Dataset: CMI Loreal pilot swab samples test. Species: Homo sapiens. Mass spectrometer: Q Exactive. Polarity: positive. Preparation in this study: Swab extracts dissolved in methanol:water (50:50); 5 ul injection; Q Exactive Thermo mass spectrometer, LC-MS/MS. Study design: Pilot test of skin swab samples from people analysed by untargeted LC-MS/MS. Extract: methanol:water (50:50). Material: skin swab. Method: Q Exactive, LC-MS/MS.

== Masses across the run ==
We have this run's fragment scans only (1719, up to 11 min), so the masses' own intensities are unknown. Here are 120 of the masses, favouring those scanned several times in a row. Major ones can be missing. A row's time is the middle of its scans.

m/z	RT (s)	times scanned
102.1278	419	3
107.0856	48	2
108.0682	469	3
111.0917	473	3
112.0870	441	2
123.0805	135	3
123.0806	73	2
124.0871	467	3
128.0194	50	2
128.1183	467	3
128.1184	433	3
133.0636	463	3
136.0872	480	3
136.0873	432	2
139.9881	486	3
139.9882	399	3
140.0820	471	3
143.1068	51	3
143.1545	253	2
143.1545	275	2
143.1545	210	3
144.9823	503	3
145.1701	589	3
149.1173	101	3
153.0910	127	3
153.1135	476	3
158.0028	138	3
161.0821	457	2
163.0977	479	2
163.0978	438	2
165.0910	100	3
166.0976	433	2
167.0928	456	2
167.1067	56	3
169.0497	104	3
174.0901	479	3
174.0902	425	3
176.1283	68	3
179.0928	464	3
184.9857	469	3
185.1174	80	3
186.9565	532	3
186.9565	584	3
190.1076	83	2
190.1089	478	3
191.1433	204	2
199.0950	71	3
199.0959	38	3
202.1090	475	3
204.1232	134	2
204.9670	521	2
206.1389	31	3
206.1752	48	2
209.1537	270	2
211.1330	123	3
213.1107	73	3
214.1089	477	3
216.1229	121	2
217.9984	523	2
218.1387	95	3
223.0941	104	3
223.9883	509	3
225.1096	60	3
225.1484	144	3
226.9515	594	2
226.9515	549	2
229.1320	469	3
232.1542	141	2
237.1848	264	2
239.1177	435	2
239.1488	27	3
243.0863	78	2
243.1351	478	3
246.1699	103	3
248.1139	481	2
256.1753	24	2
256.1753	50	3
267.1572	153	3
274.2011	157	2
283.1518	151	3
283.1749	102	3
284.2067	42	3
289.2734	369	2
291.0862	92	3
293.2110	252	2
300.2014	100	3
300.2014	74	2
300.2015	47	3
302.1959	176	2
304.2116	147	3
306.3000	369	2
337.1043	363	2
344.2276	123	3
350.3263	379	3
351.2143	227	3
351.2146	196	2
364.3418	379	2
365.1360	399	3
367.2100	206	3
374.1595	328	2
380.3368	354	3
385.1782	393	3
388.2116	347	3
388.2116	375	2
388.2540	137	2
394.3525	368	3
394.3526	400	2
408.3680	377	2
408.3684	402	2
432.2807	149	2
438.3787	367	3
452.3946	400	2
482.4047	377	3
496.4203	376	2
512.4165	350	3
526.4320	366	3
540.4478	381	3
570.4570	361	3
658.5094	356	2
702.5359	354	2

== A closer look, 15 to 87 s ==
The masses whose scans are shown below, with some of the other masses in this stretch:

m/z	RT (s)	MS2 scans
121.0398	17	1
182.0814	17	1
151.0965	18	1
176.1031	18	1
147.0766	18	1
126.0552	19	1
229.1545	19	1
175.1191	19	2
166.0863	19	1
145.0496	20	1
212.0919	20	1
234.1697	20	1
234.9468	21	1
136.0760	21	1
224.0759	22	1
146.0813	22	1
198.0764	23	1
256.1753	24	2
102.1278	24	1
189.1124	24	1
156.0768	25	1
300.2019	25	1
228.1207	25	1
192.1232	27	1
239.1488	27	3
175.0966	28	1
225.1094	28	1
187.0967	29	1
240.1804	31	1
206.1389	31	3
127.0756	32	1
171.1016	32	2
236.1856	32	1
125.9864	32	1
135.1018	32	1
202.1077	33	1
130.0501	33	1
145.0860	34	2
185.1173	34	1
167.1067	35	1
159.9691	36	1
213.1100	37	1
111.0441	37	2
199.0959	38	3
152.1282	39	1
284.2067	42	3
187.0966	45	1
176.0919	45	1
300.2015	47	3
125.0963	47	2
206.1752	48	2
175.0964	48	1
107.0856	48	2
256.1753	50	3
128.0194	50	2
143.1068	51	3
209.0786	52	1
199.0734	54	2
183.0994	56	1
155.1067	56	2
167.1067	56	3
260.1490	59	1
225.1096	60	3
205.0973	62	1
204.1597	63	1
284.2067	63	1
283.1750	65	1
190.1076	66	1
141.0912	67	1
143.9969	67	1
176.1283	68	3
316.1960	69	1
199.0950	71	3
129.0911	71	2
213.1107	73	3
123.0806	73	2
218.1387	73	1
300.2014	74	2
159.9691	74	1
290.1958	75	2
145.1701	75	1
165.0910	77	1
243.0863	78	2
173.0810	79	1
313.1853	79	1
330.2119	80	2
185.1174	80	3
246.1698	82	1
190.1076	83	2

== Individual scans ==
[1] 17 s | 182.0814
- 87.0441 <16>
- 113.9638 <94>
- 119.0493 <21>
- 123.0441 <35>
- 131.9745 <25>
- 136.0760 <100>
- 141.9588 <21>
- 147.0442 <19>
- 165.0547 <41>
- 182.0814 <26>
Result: Best structure, with high confidence: Tyrosine, NC(Cc1ccc(O)cc1)C(=O)O (C9H11NO3, [M+H]+). Estimated probability 0.92. Likely class: Carboxylic acids and derivatives.
Peak formulas, by exact mass: 87.0441: C4H7O2+ loss of C5H5NO; 119.0493: C8H7O+ loss of CH5NO2; 123.0441: C7H7O2+ loss of C2H5NO; 136.0760: C8H10NO+ tyrosine immonium; 147.0442: C9H7O2+ loss of H2O + NH3; 165.0547: C9H9O3+ loss of NH3; 182.0814: C9H12NO3+ (precursor)
Ranked candidates for C9H11NO3 [M+H]+: Tyrosine, NC(Cc1ccc(O)cc1)C(=O)O: 92%; something else: 8%

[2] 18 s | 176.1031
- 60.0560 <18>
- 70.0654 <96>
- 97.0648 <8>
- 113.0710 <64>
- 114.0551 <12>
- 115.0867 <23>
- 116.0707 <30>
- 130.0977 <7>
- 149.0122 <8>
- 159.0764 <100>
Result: Neutral formula C6H13N3O3 ([M+H]+); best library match Citrulline, SMILES NC(=O)NCCCC(N)C(=O)O. Class: Carboxylic acids and derivatives.
Peak formulas, by exact mass: 70.0654: C4H8N+; 113.0710: C5H9N2O+ loss of CH5NO2; 114.0551: C5H8NO2+ loss of CH6N2O; 115.0867: C5H11N2O+ loss of CH3NO2; 116.0707: C5H10NO2+ loss of CH4N2O; 130.0977: C5H12N3O+ loss of CH2O2; 159.0764: C6H11N2O3+ loss of NH3

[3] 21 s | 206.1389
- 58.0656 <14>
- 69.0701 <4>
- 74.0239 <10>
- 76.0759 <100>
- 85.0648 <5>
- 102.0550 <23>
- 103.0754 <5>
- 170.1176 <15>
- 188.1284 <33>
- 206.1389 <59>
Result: [M+H]+ of Dexpanthenol (C9H19NO4); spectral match. CC(C)(CO)C(O)C(=O)NCCCO.
Peak formulas, by exact mass: 58.0656: C3H8N+; 69.0701: C5H9+; 74.0239: C2H4NO2+; 76.0759: C3H10NO+; 85.0648: C5H9O+; 102.0550: C4H8NO2+; 103.0754: C5H11O2+; 170.1176: C9H16NO2+ loss of 2 H2O; 188.1284: C9H18NO3+ loss of H2O; 206.1389: C9H20NO4+ (precursor)

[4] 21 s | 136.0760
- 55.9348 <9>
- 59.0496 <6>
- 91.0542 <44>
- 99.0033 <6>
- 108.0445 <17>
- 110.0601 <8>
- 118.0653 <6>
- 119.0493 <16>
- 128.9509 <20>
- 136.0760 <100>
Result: Composition C8H10NO+; not identified further. May be an in-source fragment. Estimated probability 0.99.
Peak formulas, by exact mass: 59.0496: C3H7O+ loss of C5H3N; 91.0542: C7H7+ loss of CH3NO; 108.0445: C6H6NO+ loss of C2H4; 110.0601: C6H8NO+ loss of C2H2; 118.0653: C8H8N+ loss of H2O; 119.0493: C8H7O+ loss of NH3; 136.0760: C8H10NO+ (precursor)

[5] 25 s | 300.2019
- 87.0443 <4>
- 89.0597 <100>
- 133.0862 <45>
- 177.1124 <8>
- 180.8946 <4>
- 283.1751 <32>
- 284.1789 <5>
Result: Best structure, with high confidence: Hexaethylene glycol, OCCOCCOCCOCCOCCOCCO (C12H26O7, [M+NH4]+). Estimated probability 0.93. Likely class: Organooxygen compounds.
Peak formulas, by exact mass: 87.0443: C4H7O2+; 89.0597: C4H9O2+; 133.0862: C6H13O3+; 283.1751: C12H27O7+ loss of NH3
Ranked candidates for C12H26O7 [M+NH4]+: Hexaethylene glycol, OCCOCCOCCOCCOCCOCCO: 93%; something else: 7%

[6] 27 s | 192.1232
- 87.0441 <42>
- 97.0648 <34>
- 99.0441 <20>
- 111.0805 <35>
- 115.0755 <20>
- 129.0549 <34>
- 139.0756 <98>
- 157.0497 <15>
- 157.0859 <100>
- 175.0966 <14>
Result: Ion C8H18NO4+, likely [M+NH4]+ of C8H14O4; structure open. Estimated probability 0.95.
Peak formulas, by exact mass: 87.0441: C4H7O2+; 97.0648: C6H9O+; 99.0441: C5H7O2+; 111.0805: C7H11O+; 115.0755: C6H11O2+ loss of C2H7NO2; 129.0549: C6H9O3+; 139.0756: C8H11O2+ loss of 2 H2O + NH3; 157.0859: C8H13O3+ loss of H2O + NH3; 175.0966: C8H15O4+ loss of NH3

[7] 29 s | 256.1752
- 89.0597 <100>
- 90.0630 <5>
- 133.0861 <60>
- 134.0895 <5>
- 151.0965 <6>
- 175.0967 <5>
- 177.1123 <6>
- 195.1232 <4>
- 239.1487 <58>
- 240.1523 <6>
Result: Best structure, with high confidence: pentaethylene glycol, OCCOCCOCCOCCOCCO (C10H22O6, [M+NH4]+). Estimated probability 0.90. Likely class: Organooxygen compounds.
Peak formulas, by exact mass: 89.0597: C4H9O2+; 133.0861: C6H13O3+; 151.0965: C6H15O4+; 175.0967: C8H15O4+; 177.1123: C8H17O4+; 195.1232: C8H19O5+ loss of C2H7NO; 239.1487: C10H23O6+ loss of NH3
Ranked candidates for C10H22O6 [M+NH4]+: pentaethylene glycol, OCCOCCOCCOCCOCCO: 90%; something else: 10%

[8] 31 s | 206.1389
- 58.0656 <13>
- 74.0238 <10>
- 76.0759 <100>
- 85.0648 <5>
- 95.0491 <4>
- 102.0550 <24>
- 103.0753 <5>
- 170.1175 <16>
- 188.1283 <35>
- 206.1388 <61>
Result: Dexpanthenol, C9H19NO4, [M+H]+, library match (level 2). SMILES O=C(NCCCO)C(O)C(C)(C)CO. (Fatty Acyls).
Peak formulas, by exact mass: 58.0656: C3H8N+; 74.0238: C2H4NO2+; 76.0759: C3H10NO+; 85.0648: C5H9O+; 95.0491: C6H7O+; 102.0550: C4H8NO2+; 103.0753: C5H11O2+; 170.1175: C9H16NO2+ loss of 2 H2O; 188.1283: C9H18NO3+ loss of H2O; 206.1388: C9H20NO4+ (precursor)

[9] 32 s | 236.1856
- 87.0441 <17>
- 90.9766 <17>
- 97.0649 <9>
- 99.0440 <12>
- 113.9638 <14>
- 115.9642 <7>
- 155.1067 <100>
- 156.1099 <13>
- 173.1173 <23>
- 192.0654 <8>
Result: Ion C11H26NO4+, likely [M+NH4]+ of C11H22O4; structure open. Estimated probability 0.91.
Peak formulas, by exact mass: 87.0441: C4H7O2+; 97.0649: C6H9O+; 99.0440: C5H7O2+; 155.1067: C9H15O2+; 173.1173: C9H17O3+

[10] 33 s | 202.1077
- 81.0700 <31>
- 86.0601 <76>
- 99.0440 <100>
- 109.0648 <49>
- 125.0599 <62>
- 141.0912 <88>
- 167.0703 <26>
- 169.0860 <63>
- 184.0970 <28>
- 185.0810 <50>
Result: Best ion formula, uncertain: C9H16NO4+. Estimated probability 0.79.
Peak formulas, by exact mass: 81.0700: C6H9+; 86.0601: C4H8NO+; 99.0440: C5H7O2+; 109.0648: C7H9O+ loss of C2H7NO3; 125.0599: C7H9O2+ loss of C2H7NO2; 141.0912: C8H13O2+ loss of CH3NO2; 167.0703: C9H11O3+ loss of H2O + NH3; 184.0970: C9H14NO3+ loss of H2O; 185.0810: C9H13O4+ loss of NH3

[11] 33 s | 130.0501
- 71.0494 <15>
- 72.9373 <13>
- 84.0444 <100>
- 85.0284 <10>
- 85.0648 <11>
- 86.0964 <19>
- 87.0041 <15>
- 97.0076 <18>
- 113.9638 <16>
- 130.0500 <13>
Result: Composition C5H8NO3+; not identified further. Estimated probability 0.99.
Peak formulas, by exact mass: 71.0494: C4H7O+ loss of CHNO2; 84.0444: C4H6NO+ loss of CH2O2; 85.0284: C4H5O2+ loss of CH3NO; 130.0500: C5H8NO3+ (precursor)

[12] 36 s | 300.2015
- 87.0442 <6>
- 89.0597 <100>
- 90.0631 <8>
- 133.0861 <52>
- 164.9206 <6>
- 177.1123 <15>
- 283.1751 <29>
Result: Best structure, with high confidence: Hexaethylene glycol, OCCOCCOCCOCCOCCOCCO (C12H26O7, [M+NH4]+). Estimated probability 0.92. Likely class: Organooxygen compounds.
Peak formulas, by exact mass: 87.0442: C4H7O2+; 89.0597: C4H9O2+; 133.0861: C6H13O3+; 283.1751: C12H27O7+ loss of NH3
Ranked candidates for C12H26O7 [M+NH4]+: Hexaethylene glycol, OCCOCCOCCOCCOCCOCCO: 92%; something else: 8%

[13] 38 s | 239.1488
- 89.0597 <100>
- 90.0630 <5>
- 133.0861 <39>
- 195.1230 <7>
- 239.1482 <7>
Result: Elutes with scan 7, and the two masses fit one molecule, C10H22O6, as [M+NH4]+ there and [M+H]+ here. The ion is then C10H23O6+.
Peak formulas, by exact mass: 89.0597: C4H9O2+; 133.0861: C6H13O3+; 195.1230: C8H19O5+ loss of C2H4O; 239.1482: C10H23O6+ (precursor)

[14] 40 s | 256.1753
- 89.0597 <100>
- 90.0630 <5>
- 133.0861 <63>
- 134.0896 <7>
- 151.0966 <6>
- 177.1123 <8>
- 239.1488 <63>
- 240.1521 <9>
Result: Best structure, with high confidence: pentaethylene glycol, OCCOCCOCCOCCOCCO (C10H22O6, [M+NH4]+). Estimated probability 0.91. Likely class: Organooxygen compounds.
Peak formulas, by exact mass: 89.0597: C4H9O2+; 133.0861: C6H13O3+; 151.0966: C6H15O4+; 177.1123: C8H17O4+; 239.1488: C10H23O6+ loss of NH3
Ranked candidates for C10H22O6 [M+NH4]+: pentaethylene glycol, OCCOCCOCCOCCOCCO: 91%; something else: 9%

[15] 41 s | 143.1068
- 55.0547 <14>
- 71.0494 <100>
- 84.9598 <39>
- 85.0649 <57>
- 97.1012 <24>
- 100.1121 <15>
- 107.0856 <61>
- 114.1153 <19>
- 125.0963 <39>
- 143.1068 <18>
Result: Composition C8H15O2+; not identified further. Estimated probability 1.00.
Peak formulas, by exact mass: 55.0547: C4H7+ loss of C4H8O2; 71.0494: C4H7O+ loss of C4H8O; 85.0649: C5H9O+ loss of C3H6O; 97.1012: C7H13+ loss of CH2O2; 107.0856: C8H11+ loss of 2 H2O; 125.0963: C8H13O+ loss of H2O; 143.1068: C8H15O2+ (precursor)

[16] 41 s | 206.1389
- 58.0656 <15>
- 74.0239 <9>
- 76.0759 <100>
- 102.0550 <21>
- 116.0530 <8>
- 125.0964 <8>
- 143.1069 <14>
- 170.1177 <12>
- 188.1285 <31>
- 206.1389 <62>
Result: [M+H]+ of C9H19NO4. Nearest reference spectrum Dexpanthenol, OCCCNC(=O)C(O)C(C)(C)CO; the fit is partial, so an isomer is as likely.
Peak formulas, by exact mass: 58.0656: C3H8N+; 74.0239: C2H4NO2+; 76.0759: C3H10NO+; 102.0550: C4H8NO2+; 170.1177: C9H16NO2+ loss of 2 H2O; 188.1285: C9H18NO3+ loss of H2O; 206.1389: C9H20NO4+ (precursor)

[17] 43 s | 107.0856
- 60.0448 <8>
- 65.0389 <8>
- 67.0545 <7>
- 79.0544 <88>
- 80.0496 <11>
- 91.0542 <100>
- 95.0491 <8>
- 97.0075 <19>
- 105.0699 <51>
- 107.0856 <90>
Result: Composition C8H11+; not identified further. Estimated probability 1.00.
Peak formulas, by exact mass: 65.0389: C5H5+ loss of C3H6; 67.0545: C5H7+ loss of C3H4; 79.0544: C6H7+ loss of C2H4; 91.0542: C7H7+ loss of CH4; 107.0856: C8H11+ (precursor)
Ranked candidates for C8H12O [M+H-H2O]+: 2,5-dimethylcyclohexa-2,4-dien-1-ol, CC1=CC=C(C)C(O)C1: 7%; 1,5-dimethylcyclohexa-2,4-dien-1-ol, CC1=CC=CC(C)(O)C1: 6%; 1,4-dimethylcyclohexa-2,4-dien-1-ol, CC1=CCC(C)(O)C=C1: 5%; something else: 82%

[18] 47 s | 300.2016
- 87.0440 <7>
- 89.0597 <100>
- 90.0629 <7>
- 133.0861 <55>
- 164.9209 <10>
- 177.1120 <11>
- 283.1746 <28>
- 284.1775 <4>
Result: Best structure, with high confidence: Hexaethylene glycol, OCCOCCOCCOCCOCCOCCO (C12H26O7, [M+NH4]+). Estimated probability 0.97. Likely class: Organooxygen compounds.
Peak formulas, by exact mass: 87.0440: C4H7O2+; 89.0597: C4H9O2+; 133.0861: C6H13O3+; 283.1746: C12H27O7+ loss of NH3
Ranked candidates for C12H26O7 [M+NH4]+: Hexaethylene glycol, OCCOCCOCCOCCOCCOCCO: 97%; something else: 3%

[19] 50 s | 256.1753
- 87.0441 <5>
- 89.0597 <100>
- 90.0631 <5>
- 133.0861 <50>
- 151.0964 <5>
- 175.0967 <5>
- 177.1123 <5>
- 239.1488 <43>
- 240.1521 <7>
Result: Best structure, with high confidence: pentaethylene glycol, OCCOCCOCCOCCOCCO (C10H22O6, [M+NH4]+). Estimated probability 0.91.
Peak formulas, by exact mass: 87.0441: C4H7O2+; 89.0597: C4H9O2+; 133.0861: C6H13O3+; 151.0964: C6H15O4+; 175.0967: C8H15O4+; 177.1123: C8H17O4+; 239.1488: C10H23O6+ loss of NH3
Ranked candidates for C10H22O6 [M+NH4]+: pentaethylene glycol, OCCOCCOCCOCCOCCO: 91%; something else: 9%

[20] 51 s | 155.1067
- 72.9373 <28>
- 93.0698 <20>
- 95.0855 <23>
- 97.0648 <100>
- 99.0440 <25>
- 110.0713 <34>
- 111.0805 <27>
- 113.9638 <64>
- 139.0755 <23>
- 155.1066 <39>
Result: Ion C9H15O2+, likely [M+H]+ of C9H14O2; structure open. Estimated probability 0.94.
Peak formulas, by exact mass: 93.0698: C7H9+ loss of C2H6O2; 95.0855: C7H11+ loss of C2H4O2; 97.0648: C6H9O+ loss of C3H6O; 99.0440: C5H7O2+ loss of C4H8; 111.0805: C7H11O+ loss of C2H4O; 139.0755: C8H11O2+ loss of CH4; 155.1066: C9H15O2+ (precursor)

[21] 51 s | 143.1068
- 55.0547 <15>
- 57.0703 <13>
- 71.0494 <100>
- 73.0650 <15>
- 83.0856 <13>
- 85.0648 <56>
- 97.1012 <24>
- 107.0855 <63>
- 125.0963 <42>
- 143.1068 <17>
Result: Composition C8H15O2+; not identified further. Estimated probability 1.00.
Peak formulas, by exact mass: 55.0547: C4H7+ loss of C4H8O2; 57.0703: C4H9+ loss of C4H6O2; 71.0494: C4H7O+ loss of C4H8O; 73.0650: C4H9O+ loss of C4H6O; 83.0856: C6H11+ loss of C2H4O2; 85.0648: C5H9O+ loss of C3H6O; 97.1012: C7H13+ loss of CH2O2; 107.0855: C8H11+ loss of 2 H2O; 125.0963: C8H13O+ loss of H2O; 143.1068: C8H15O2+ (precursor)

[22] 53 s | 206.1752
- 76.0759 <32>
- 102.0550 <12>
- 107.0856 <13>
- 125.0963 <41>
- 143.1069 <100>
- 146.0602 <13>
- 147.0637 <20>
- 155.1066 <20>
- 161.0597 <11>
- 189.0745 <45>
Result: Composition C10H24NO3+; not identified further. Estimated probability 0.95.
Peak formulas, by exact mass: 107.0856: C8H11+; 125.0963: C8H13O+; 143.1069: C8H15O2+

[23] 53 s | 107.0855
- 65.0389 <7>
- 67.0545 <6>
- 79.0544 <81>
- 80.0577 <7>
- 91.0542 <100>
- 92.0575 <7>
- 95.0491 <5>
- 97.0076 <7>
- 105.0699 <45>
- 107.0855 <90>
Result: Composition C8H11+; not identified further. Estimated probability 1.00.
Peak formulas, by exact mass: 65.0389: C5H5+ loss of C3H6; 67.0545: C5H7+ loss of C3H4; 79.0544: C6H7+ loss of C2H4; 91.0542: C7H7+ loss of CH4; 107.0855: C8H11+ (precursor)

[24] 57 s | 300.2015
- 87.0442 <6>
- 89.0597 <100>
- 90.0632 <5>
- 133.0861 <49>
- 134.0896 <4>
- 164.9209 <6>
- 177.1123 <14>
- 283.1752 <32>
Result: Best structure, with high confidence: Hexaethylene glycol, OCCOCCOCCOCCOCCOCCO (C12H26O7, [M+NH4]+). Estimated probability 0.93. Likely class: Organooxygen compounds.
Peak formulas, by exact mass: 87.0442: C4H7O2+; 89.0597: C4H9O2+; 133.0861: C6H13O3+; 283.1752: C12H27O7+ loss of NH3
Ranked candidates for C12H26O7 [M+NH4]+: Hexaethylene glycol, OCCOCCOCCOCCOCCOCCO: 93%; something else: 7%

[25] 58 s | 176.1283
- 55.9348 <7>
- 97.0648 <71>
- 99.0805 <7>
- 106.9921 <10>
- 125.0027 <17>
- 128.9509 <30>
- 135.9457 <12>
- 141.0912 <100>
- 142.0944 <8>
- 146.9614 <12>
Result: Ion C8H18NO3+, likely [M+NH4]+ of C8H14O3; structure open. Estimated probability 0.95.
Peak formulas, by exact mass: 97.0648: C6H9O+; 99.0805: C6H11O+ loss of C2H7NO2; 141.0912: C8H13O2+ loss of H2O + NH3
Ranked candidates for C8H14O3 [M+NH4]+: 5-ethyl-5-[(1R)-1-hydroxyethyl]oxolan-2-one, CCC1(C(C)O)CCC(=O)O1: 5%; 4-ethyl-5-oxohexanoic acid, CCC(CCC(=O)O)C(C)=O: 5%; 6-(1-hydroxyethyl)-5-methyloxan-2-one, CC(O)C1OC(=O)CCC1C: 4%; something else: 86%

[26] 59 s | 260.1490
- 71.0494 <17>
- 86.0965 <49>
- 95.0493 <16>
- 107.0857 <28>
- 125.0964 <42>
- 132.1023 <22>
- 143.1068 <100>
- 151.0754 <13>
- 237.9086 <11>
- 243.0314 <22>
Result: Composition C12H22NO5+; not identified further. Estimated probability 0.99.
Peak formulas, by exact mass: 71.0494: C4H7O+; 86.0965: C5H12N+; 95.0493: C6H7O+; 107.0857: C8H11+; 125.0964: C8H13O+; 132.1023: C6H14NO2+; 143.1068: C8H15O2+; 151.0754: C9H11O2+

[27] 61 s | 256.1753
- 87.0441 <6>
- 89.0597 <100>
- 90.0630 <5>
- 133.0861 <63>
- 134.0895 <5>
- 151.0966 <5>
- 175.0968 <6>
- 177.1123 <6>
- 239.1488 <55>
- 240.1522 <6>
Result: Best structure, with high confidence: pentaethylene glycol, OCCOCCOCCOCCOCCO (C10H22O6, [M+NH4]+). Estimated probability 0.91. Likely class: Organooxygen compounds.
Peak formulas, by exact mass: 87.0441: C4H7O2+; 89.0597: C4H9O2+; 133.0861: C6H13O3+; 151.0966: C6H15O4+; 175.0968: C8H15O4+; 177.1123: C8H17O4+; 239.1488: C10H23O6+ loss of NH3
Ranked candidates for C10H22O6 [M+NH4]+: pentaethylene glycol, OCCOCCOCCOCCOCCO: 91%; something else: 9%

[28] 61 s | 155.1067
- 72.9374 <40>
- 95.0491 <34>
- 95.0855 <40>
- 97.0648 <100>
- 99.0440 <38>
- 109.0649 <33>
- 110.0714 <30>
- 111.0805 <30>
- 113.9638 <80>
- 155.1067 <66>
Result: Ion C9H15O2+, likely [M+H]+ of C9H14O2; structure open. Estimated probability 0.95.
Peak formulas, by exact mass: 95.0491: C6H7O+ loss of C3H8O; 95.0855: C7H11+ loss of C2H4O2; 97.0648: C6H9O+ loss of C3H6O; 99.0440: C5H7O2+ loss of C4H8; 109.0649: C7H9O+ loss of C2H6O; 111.0805: C7H11O+ loss of C2H4O; 155.1067: C9H15O2+ (precursor)

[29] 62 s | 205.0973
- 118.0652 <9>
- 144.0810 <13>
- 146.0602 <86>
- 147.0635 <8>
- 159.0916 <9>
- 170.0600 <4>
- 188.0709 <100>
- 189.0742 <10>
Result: C11H12N2O2, seen as [M+H]+. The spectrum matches Tryptophan, [nH]1cc(CC(N)C(=O)O)c2ccccc12 (MSI level 2). The isomer O=C(O)CNCc1c[nH]c2ccccc12 fits about as well.
Peak formulas, by exact mass: 118.0652: C8H8N+ loss of C3H5NO2; 144.0810: C10H10N+ loss of CH3NO2; 146.0602: C9H8NO+ loss of C2H5NO; 159.0916: C10H11N2+ loss of CH2O2; 170.0600: C11H8NO+ loss of H2O + NH3; 188.0709: C11H10NO2+ loss of NH3

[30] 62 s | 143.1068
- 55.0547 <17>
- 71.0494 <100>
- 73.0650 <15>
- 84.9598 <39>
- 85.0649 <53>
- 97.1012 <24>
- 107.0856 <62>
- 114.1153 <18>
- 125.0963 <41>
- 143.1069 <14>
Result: Composition C8H15O2+; not identified further. Estimated probability 1.00.
Peak formulas, by exact mass: 55.0547: C4H7+ loss of C4H8O2; 71.0494: C4H7O+ loss of C4H8O; 73.0650: C4H9O+ loss of C4H6O; 85.0649: C5H9O+ loss of C3H6O; 97.1012: C7H13+ loss of CH2O2; 107.0856: C8H11+ loss of 2 H2O; 125.0963: C8H13O+ loss of H2O; 143.1069: C8H15O2+ (precursor)

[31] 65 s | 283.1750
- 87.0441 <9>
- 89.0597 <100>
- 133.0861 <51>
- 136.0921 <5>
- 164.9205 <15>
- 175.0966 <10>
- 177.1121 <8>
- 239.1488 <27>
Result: Neutral formula C12H26O7 ([M+H]+); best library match Hexaethylene glycol, SMILES OCCOCCOCCOCCOCCOCCO.
Peak formulas, by exact mass: 87.0441: C4H7O2+; 89.0597: C4H9O2+; 133.0861: C6H13O3+; 177.1121: C8H17O4+; 239.1488: C10H23O6+ loss of C2H4O

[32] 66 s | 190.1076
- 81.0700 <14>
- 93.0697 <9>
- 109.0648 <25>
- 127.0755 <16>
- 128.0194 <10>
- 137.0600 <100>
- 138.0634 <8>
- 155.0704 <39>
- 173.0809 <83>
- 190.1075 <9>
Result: Ion C8H16NO4+, likely [M+NH4]+ of C8H12O4; structure open. Estimated probability 0.95.
Peak formulas, by exact mass: 81.0700: C6H9+; 93.0697: C7H9+; 109.0648: C7H9O+; 127.0755: C7H11O2+ loss of CH5NO2; 137.0600: C8H9O2+ loss of 2 H2O + NH3; 155.0704: C8H11O3+ loss of H2O + NH3; 173.0809: C8H13O4+ loss of NH3; 190.1075: C8H16NO4+ (precursor)

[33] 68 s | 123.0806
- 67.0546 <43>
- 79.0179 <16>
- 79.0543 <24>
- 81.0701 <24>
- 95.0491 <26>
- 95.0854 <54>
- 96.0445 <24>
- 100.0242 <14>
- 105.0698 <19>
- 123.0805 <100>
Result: Composition C8H11O+; not identified further. Estimated probability 0.99.
Peak formulas, by exact mass: 67.0546: C5H7+ loss of C3H4O; 79.0179: C5H3O+ loss of C3H8; 79.0543: C6H7+ loss of C2H4O; 81.0701: C6H9+ loss of C2H2O; 95.0491: C6H7O+ loss of C2H4; 95.0854: C7H11+ loss of CO; 105.0698: C8H9+ loss of H2O; 123.0805: C8H11O+ (precursor)

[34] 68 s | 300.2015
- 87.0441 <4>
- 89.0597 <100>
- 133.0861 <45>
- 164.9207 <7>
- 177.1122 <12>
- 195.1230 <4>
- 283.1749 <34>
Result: Best structure, with high confidence: Hexaethylene glycol, OCCOCCOCCOCCOCCOCCO (C12H26O7, [M+NH4]+). Estimated probability 0.93. Likely class: Organooxygen compounds.
Peak formulas, by exact mass: 87.0441: C4H7O2+; 89.0597: C4H9O2+; 133.0861: C6H13O3+; 195.1230: C8H19O5+; 283.1749: C12H27O7+ loss of NH3
Ranked candidates for C12H26O7 [M+NH4]+: Hexaethylene glycol, OCCOCCOCCOCCOCCOCCO: 93%; something else: 7%

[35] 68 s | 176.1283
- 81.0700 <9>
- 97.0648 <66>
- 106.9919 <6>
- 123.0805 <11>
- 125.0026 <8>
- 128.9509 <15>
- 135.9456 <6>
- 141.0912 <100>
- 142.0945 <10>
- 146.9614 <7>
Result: Ion C8H18NO3+, likely [M+NH4]+ of C8H14O3; structure open. Estimated probability 0.97.
Peak formulas, by exact mass: 81.0700: C6H9+; 97.0648: C6H9O+; 123.0805: C8H11O+ loss of 2 H2O + NH3; 141.0912: C8H13O2+ loss of H2O + NH3
Ranked candidates for C8H14O3 [M+NH4]+: 5-ethyl-5-[(1R)-1-hydroxyethyl]oxolan-2-one, CCC1(C(C)O)CCC(=O)O1: 5%; 4-ethyl-5-oxohexanoic acid, CCC(CCC(=O)O)C(C)=O: 5%; 6-(1-hydroxyethyl)-5-methyloxan-2-one, CC(O)C1OC(=O)CCC1C: 4%; something else: 86%

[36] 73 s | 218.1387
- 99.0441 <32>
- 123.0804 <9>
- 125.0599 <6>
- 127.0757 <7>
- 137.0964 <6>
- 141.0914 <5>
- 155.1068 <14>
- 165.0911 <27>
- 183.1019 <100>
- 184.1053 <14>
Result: Ion C10H20NO4+, likely [M+NH4]+ of C10H16O4; structure open. Estimated probability 0.99.
Peak formulas, by exact mass: 99.0441: C5H7O2+; 123.0804: C8H11O+; 125.0599: C7H9O2+; 127.0757: C7H11O2+ loss of C3H9NO2; 137.0964: C9H13O+; 141.0914: C8H13O2+ loss of C2H7NO2; 155.1068: C9H15O2+ loss of CH5NO2; 165.0911: C10H13O2+ loss of 2 H2O + NH3; 183.1019: C10H15O3+ loss of H2O + NH3
Ranked candidates for C10H16O4 [M+NH4]+: 6,9-dioxo-decanoic acid, CC(=O)CCC(=O)CCCCC(=O)O: 18%; something else: 82%

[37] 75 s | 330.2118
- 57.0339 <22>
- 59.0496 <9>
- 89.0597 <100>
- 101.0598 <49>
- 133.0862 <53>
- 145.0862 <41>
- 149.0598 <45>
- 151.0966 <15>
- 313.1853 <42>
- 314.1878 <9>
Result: Ion C13H32NO8+, likely [M+NH4]+ of C13H28O8; structure open. Estimated probability 0.93. Likely class: Glycerolipids.
Peak formulas, by exact mass: 57.0339: C3H5O+; 59.0496: C3H7O+; 89.0597: C4H9O2+; 101.0598: C5H9O2+; 133.0862: C6H13O3+; 145.0862: C7H13O3+; 149.0598: C9H9O2+; 151.0966: C6H15O4+; 313.1853: C13H29O8+ loss of NH3
Ranked candidates for C13H28O8 [M+NH4]+: OCCOCCOCCOCC(O)COCCOCCO (in silico): 7%; OCCOCCOCCOCCOCC(O)COCCO (in silico): 4%; pentaerythritol ethoxylate (3/4 EO/OH), OCCOCC(COCCO)(COCCO)COCCO: 3%; something else: 86%

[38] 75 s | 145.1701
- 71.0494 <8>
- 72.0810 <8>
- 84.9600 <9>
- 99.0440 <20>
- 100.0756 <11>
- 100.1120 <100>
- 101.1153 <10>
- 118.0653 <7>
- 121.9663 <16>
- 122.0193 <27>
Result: Ion C8H21N2+, likely [M+H]+ of C8H20N2; structure open. Estimated probability 0.91. Likely class: Organonitrogen compounds.
Peak formulas, by exact mass: 72.0810: C4H10N+ loss of C4H11N; 100.1120: C6H14N+ loss of C2H7N

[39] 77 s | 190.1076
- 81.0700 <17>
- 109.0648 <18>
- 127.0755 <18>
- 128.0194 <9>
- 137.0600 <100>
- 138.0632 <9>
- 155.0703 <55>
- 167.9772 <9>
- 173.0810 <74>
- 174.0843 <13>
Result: Ion C8H16NO4+, likely [M+NH4]+ of C8H12O4; structure open. Estimated probability 0.96.
Peak formulas, by exact mass: 81.0700: C6H9+; 109.0648: C7H9O+; 127.0755: C7H11O2+ loss of CH5NO2; 137.0600: C8H9O2+ loss of 2 H2O + NH3; 155.0703: C8H11O3+ loss of H2O + NH3; 173.0810: C8H13O4+ loss of NH3

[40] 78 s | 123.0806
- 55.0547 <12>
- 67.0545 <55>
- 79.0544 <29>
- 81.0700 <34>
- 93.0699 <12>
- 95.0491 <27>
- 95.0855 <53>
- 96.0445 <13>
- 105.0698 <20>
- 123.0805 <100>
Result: Composition C8H11O+; not identified further. Estimated probability 1.00.
Peak formulas, by exact mass: 55.0547: C4H7+ loss of C4H4O; 67.0545: C5H7+ loss of C3H4O; 79.0544: C6H7+ loss of C2H4O; 81.0700: C6H9+ loss of C2H2O; 93.0699: C7H9+ loss of CH2O; 95.0491: C6H7O+ loss of C2H4; 95.0855: C7H11+ loss of CO; 105.0698: C8H9+ loss of H2O; 123.0805: C8H11O+ (precursor)

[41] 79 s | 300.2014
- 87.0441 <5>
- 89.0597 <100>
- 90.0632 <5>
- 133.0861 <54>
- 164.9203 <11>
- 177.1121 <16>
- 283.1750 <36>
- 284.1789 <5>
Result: Best structure, with high confidence: Hexaethylene glycol, OCCOCCOCCOCCOCCOCCO (C12H26O7, [M+NH4]+). Estimated probability 0.97. Likely class: Organooxygen compounds.
Peak formulas, by exact mass: 87.0441: C4H7O2+; 89.0597: C4H9O2+; 133.0861: C6H13O3+; 283.1750: C12H27O7+ loss of NH3
Ranked candidates for C12H26O7 [M+NH4]+: Hexaethylene glycol, OCCOCCOCCOCCOCCOCCO: 97%; something else: 3%

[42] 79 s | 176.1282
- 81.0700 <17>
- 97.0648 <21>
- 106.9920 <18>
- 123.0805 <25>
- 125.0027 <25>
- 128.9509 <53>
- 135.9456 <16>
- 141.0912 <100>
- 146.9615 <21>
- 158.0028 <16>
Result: Ion C8H18NO3+, likely [M+NH4]+ of C8H14O3; structure open. Estimated probability 0.92.
Peak formulas, by exact mass: 81.0700: C6H9+; 97.0648: C6H9O+; 123.0805: C8H11O+ loss of 2 H2O + NH3; 141.0912: C8H13O2+ loss of H2O + NH3
Ranked candidates for C8H14O3 [M+NH4]+: 5-ethyl-5-[(1R)-1-hydroxyethyl]oxolan-2-one, CCC1(C(C)O)CCC(=O)O1: 5%; 4-ethyl-5-oxohexanoic acid, CCC(CCC(=O)O)C(C)=O: 5%; 6-(1-hydroxyethyl)-5-methyloxan-2-one, CC(O)C1OC(=O)CCC1C: 4%; something else: 86%

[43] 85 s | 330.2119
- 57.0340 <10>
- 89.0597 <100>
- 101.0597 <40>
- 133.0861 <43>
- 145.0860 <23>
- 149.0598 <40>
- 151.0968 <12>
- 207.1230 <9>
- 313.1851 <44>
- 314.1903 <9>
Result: Ion C13H32NO8+, likely [M+NH4]+ of C13H28O8; structure open. Estimated probability 0.95. Likely class: Glycerolipids.
Peak formulas, by exact mass: 57.0340: C3H5O+; 89.0597: C4H9O2+; 101.0597: C5H9O2+; 133.0861: C6H13O3+; 145.0860: C7H13O3+; 149.0598: C9H9O2+; 151.0968: C6H15O4+; 313.1851: C13H29O8+ loss of NH3
Ranked candidates for C13H28O8 [M+NH4]+: OCCOCCOCCOCC(O)COCCOCCO (in silico): 7%; OCCOCCOCCOCCOCC(O)COCCO (in silico): 4%; pentaerythritol ethoxylate (3/4 EO/OH), OCCOCC(COCCO)(COCCO)COCCO: 3%; something else: 86%

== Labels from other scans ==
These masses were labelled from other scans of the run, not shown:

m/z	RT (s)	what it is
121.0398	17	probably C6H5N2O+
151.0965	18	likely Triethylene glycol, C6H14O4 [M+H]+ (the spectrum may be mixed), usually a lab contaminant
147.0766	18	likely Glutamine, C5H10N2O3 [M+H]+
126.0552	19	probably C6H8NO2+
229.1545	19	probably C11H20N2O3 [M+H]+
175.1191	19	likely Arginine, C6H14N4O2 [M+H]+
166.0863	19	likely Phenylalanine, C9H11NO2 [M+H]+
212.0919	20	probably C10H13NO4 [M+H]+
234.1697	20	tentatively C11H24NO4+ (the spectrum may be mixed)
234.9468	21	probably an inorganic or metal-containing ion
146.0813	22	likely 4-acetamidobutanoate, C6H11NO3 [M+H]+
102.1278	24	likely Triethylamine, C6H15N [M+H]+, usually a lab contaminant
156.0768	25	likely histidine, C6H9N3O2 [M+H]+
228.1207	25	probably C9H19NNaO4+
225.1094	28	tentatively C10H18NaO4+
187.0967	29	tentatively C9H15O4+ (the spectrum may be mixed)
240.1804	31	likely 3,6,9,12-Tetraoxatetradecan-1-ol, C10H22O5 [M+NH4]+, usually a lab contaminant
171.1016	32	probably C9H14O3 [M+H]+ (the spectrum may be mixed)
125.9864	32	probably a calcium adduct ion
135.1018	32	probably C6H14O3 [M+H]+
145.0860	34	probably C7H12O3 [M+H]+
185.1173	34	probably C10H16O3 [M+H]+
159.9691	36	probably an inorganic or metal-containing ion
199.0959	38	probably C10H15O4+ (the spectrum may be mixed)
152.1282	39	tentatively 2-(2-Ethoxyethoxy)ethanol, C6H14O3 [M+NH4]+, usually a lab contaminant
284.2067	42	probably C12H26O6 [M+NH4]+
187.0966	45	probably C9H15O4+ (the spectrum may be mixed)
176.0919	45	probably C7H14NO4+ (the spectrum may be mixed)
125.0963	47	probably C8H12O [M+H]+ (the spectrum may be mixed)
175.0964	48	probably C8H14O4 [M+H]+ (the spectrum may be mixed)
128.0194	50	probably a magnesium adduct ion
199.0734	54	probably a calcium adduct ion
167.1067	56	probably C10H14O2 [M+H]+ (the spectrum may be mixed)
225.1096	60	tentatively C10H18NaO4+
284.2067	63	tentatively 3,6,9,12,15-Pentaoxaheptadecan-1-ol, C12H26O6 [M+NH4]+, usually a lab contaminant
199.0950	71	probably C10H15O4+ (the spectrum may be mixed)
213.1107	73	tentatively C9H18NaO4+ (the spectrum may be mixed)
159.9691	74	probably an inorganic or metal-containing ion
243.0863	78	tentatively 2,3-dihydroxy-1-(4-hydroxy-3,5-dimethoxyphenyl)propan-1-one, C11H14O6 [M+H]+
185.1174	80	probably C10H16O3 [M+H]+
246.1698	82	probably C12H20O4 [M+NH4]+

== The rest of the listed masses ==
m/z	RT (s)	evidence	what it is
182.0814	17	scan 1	Tyrosine, C9H11NO3 [M+H]+
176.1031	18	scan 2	putatively Citrulline, C6H13N3O3 [M+H]+
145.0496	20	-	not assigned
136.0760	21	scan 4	C8H10NO+
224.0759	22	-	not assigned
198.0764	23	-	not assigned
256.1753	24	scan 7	pentaethylene glycol, C10H22O6 [M+NH4]+, usually a lab contaminant
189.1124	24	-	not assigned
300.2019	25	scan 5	Hexaethylene glycol, C12H26O7 [M+NH4]+, usually a lab contaminant
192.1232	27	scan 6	probably C8H14O4 [M+NH4]+
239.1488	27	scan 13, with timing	probably [M+H]+ of the molecule that gives 256.1753 (pentaethylene glycol), usually a lab contaminant
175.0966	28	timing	probably [M+H]+ of the molecule that gives 192.1232 (C8H14O4)
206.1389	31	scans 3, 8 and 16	putatively Dexpanthenol, C9H19NO4 [M+H]+
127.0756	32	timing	probably [M+H-H2O]+ of the molecule that gives 145.0860 (C7H12O3)
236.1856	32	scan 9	probably C11H22O4 [M+NH4]+
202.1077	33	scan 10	tentatively C9H16NO4+
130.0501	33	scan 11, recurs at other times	C5H8NO3+ (perhaps background, or a peak's tail)
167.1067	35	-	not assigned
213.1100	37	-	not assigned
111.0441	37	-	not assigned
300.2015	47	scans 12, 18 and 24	Hexaethylene glycol, C12H26O7 [M+NH4]+, usually a lab contaminant
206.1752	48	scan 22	C10H24NO3+
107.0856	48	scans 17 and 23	C8H11+
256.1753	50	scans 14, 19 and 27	pentaethylene glycol, C10H22O6 [M+NH4]+, usually a lab contaminant
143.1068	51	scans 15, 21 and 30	C8H15O2+
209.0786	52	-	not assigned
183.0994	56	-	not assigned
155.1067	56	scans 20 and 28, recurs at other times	probably C9H14O2 [M+H]+ (perhaps background, or a peak's tail)
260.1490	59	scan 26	C12H22NO5+
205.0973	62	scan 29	putatively Tryptophan or an isomer, C11H12N2O2 [M+H]+
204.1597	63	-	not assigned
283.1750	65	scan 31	putatively Hexaethylene glycol, C12H26O7 [M+H]+, usually a lab contaminant
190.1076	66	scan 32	probably C8H12O4 [M+NH4]+
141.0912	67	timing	probably [M+H-H2O]+ of the molecule that gives 176.1283 (C8H14O3)
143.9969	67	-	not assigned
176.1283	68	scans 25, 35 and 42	probably C8H14O3 [M+NH4]+
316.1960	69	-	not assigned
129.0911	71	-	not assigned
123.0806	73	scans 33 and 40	C8H11O+
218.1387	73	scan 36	probably C10H16O4 [M+NH4]+
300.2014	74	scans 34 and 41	Hexaethylene glycol, C12H26O7 [M+NH4]+, usually a lab contaminant
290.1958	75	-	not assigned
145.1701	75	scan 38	probably C8H20N2 [M+H]+
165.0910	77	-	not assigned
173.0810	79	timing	probably [M+H]+ of the molecule that gives 190.1076 (C8H12O4)
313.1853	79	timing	probably [M+H]+ of the molecule that gives 330.2119 (C13H28O8)
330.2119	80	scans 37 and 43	probably C13H28O8 [M+NH4]+
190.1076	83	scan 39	probably C8H12O4 [M+NH4]+

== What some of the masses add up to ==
- At 24 s, 2 masses probably come from one molecule, pentaethylene glycol (C10H22O6), usually a lab contaminant: 256.1753 [M+NH4]+ and 239.1488 [M+H]+.
- At 27 s, 2 masses probably come from one molecule, C8H14O4: 192.1232 [M+NH4]+ and 175.0966 [M+H]+.
- At 34 s, 2 masses probably come from one molecule, C7H12O3: 145.0860 [M+H]+ and 127.0756 [M+H-H2O]+.
- At 68 s, 2 masses probably come from one molecule, C8H14O3: 176.1283 [M+NH4]+ and 141.0912 [M+H-H2O]+.
- At 80 s, 2 masses probably come from one molecule, C13H28O8: 330.2119 [M+NH4]+ and 313.1853 [M+H]+.
- At 83 s, 2 masses probably come from one molecule, C8H12O4: 190.1076 [M+NH4]+ and 173.0810 [M+H]+.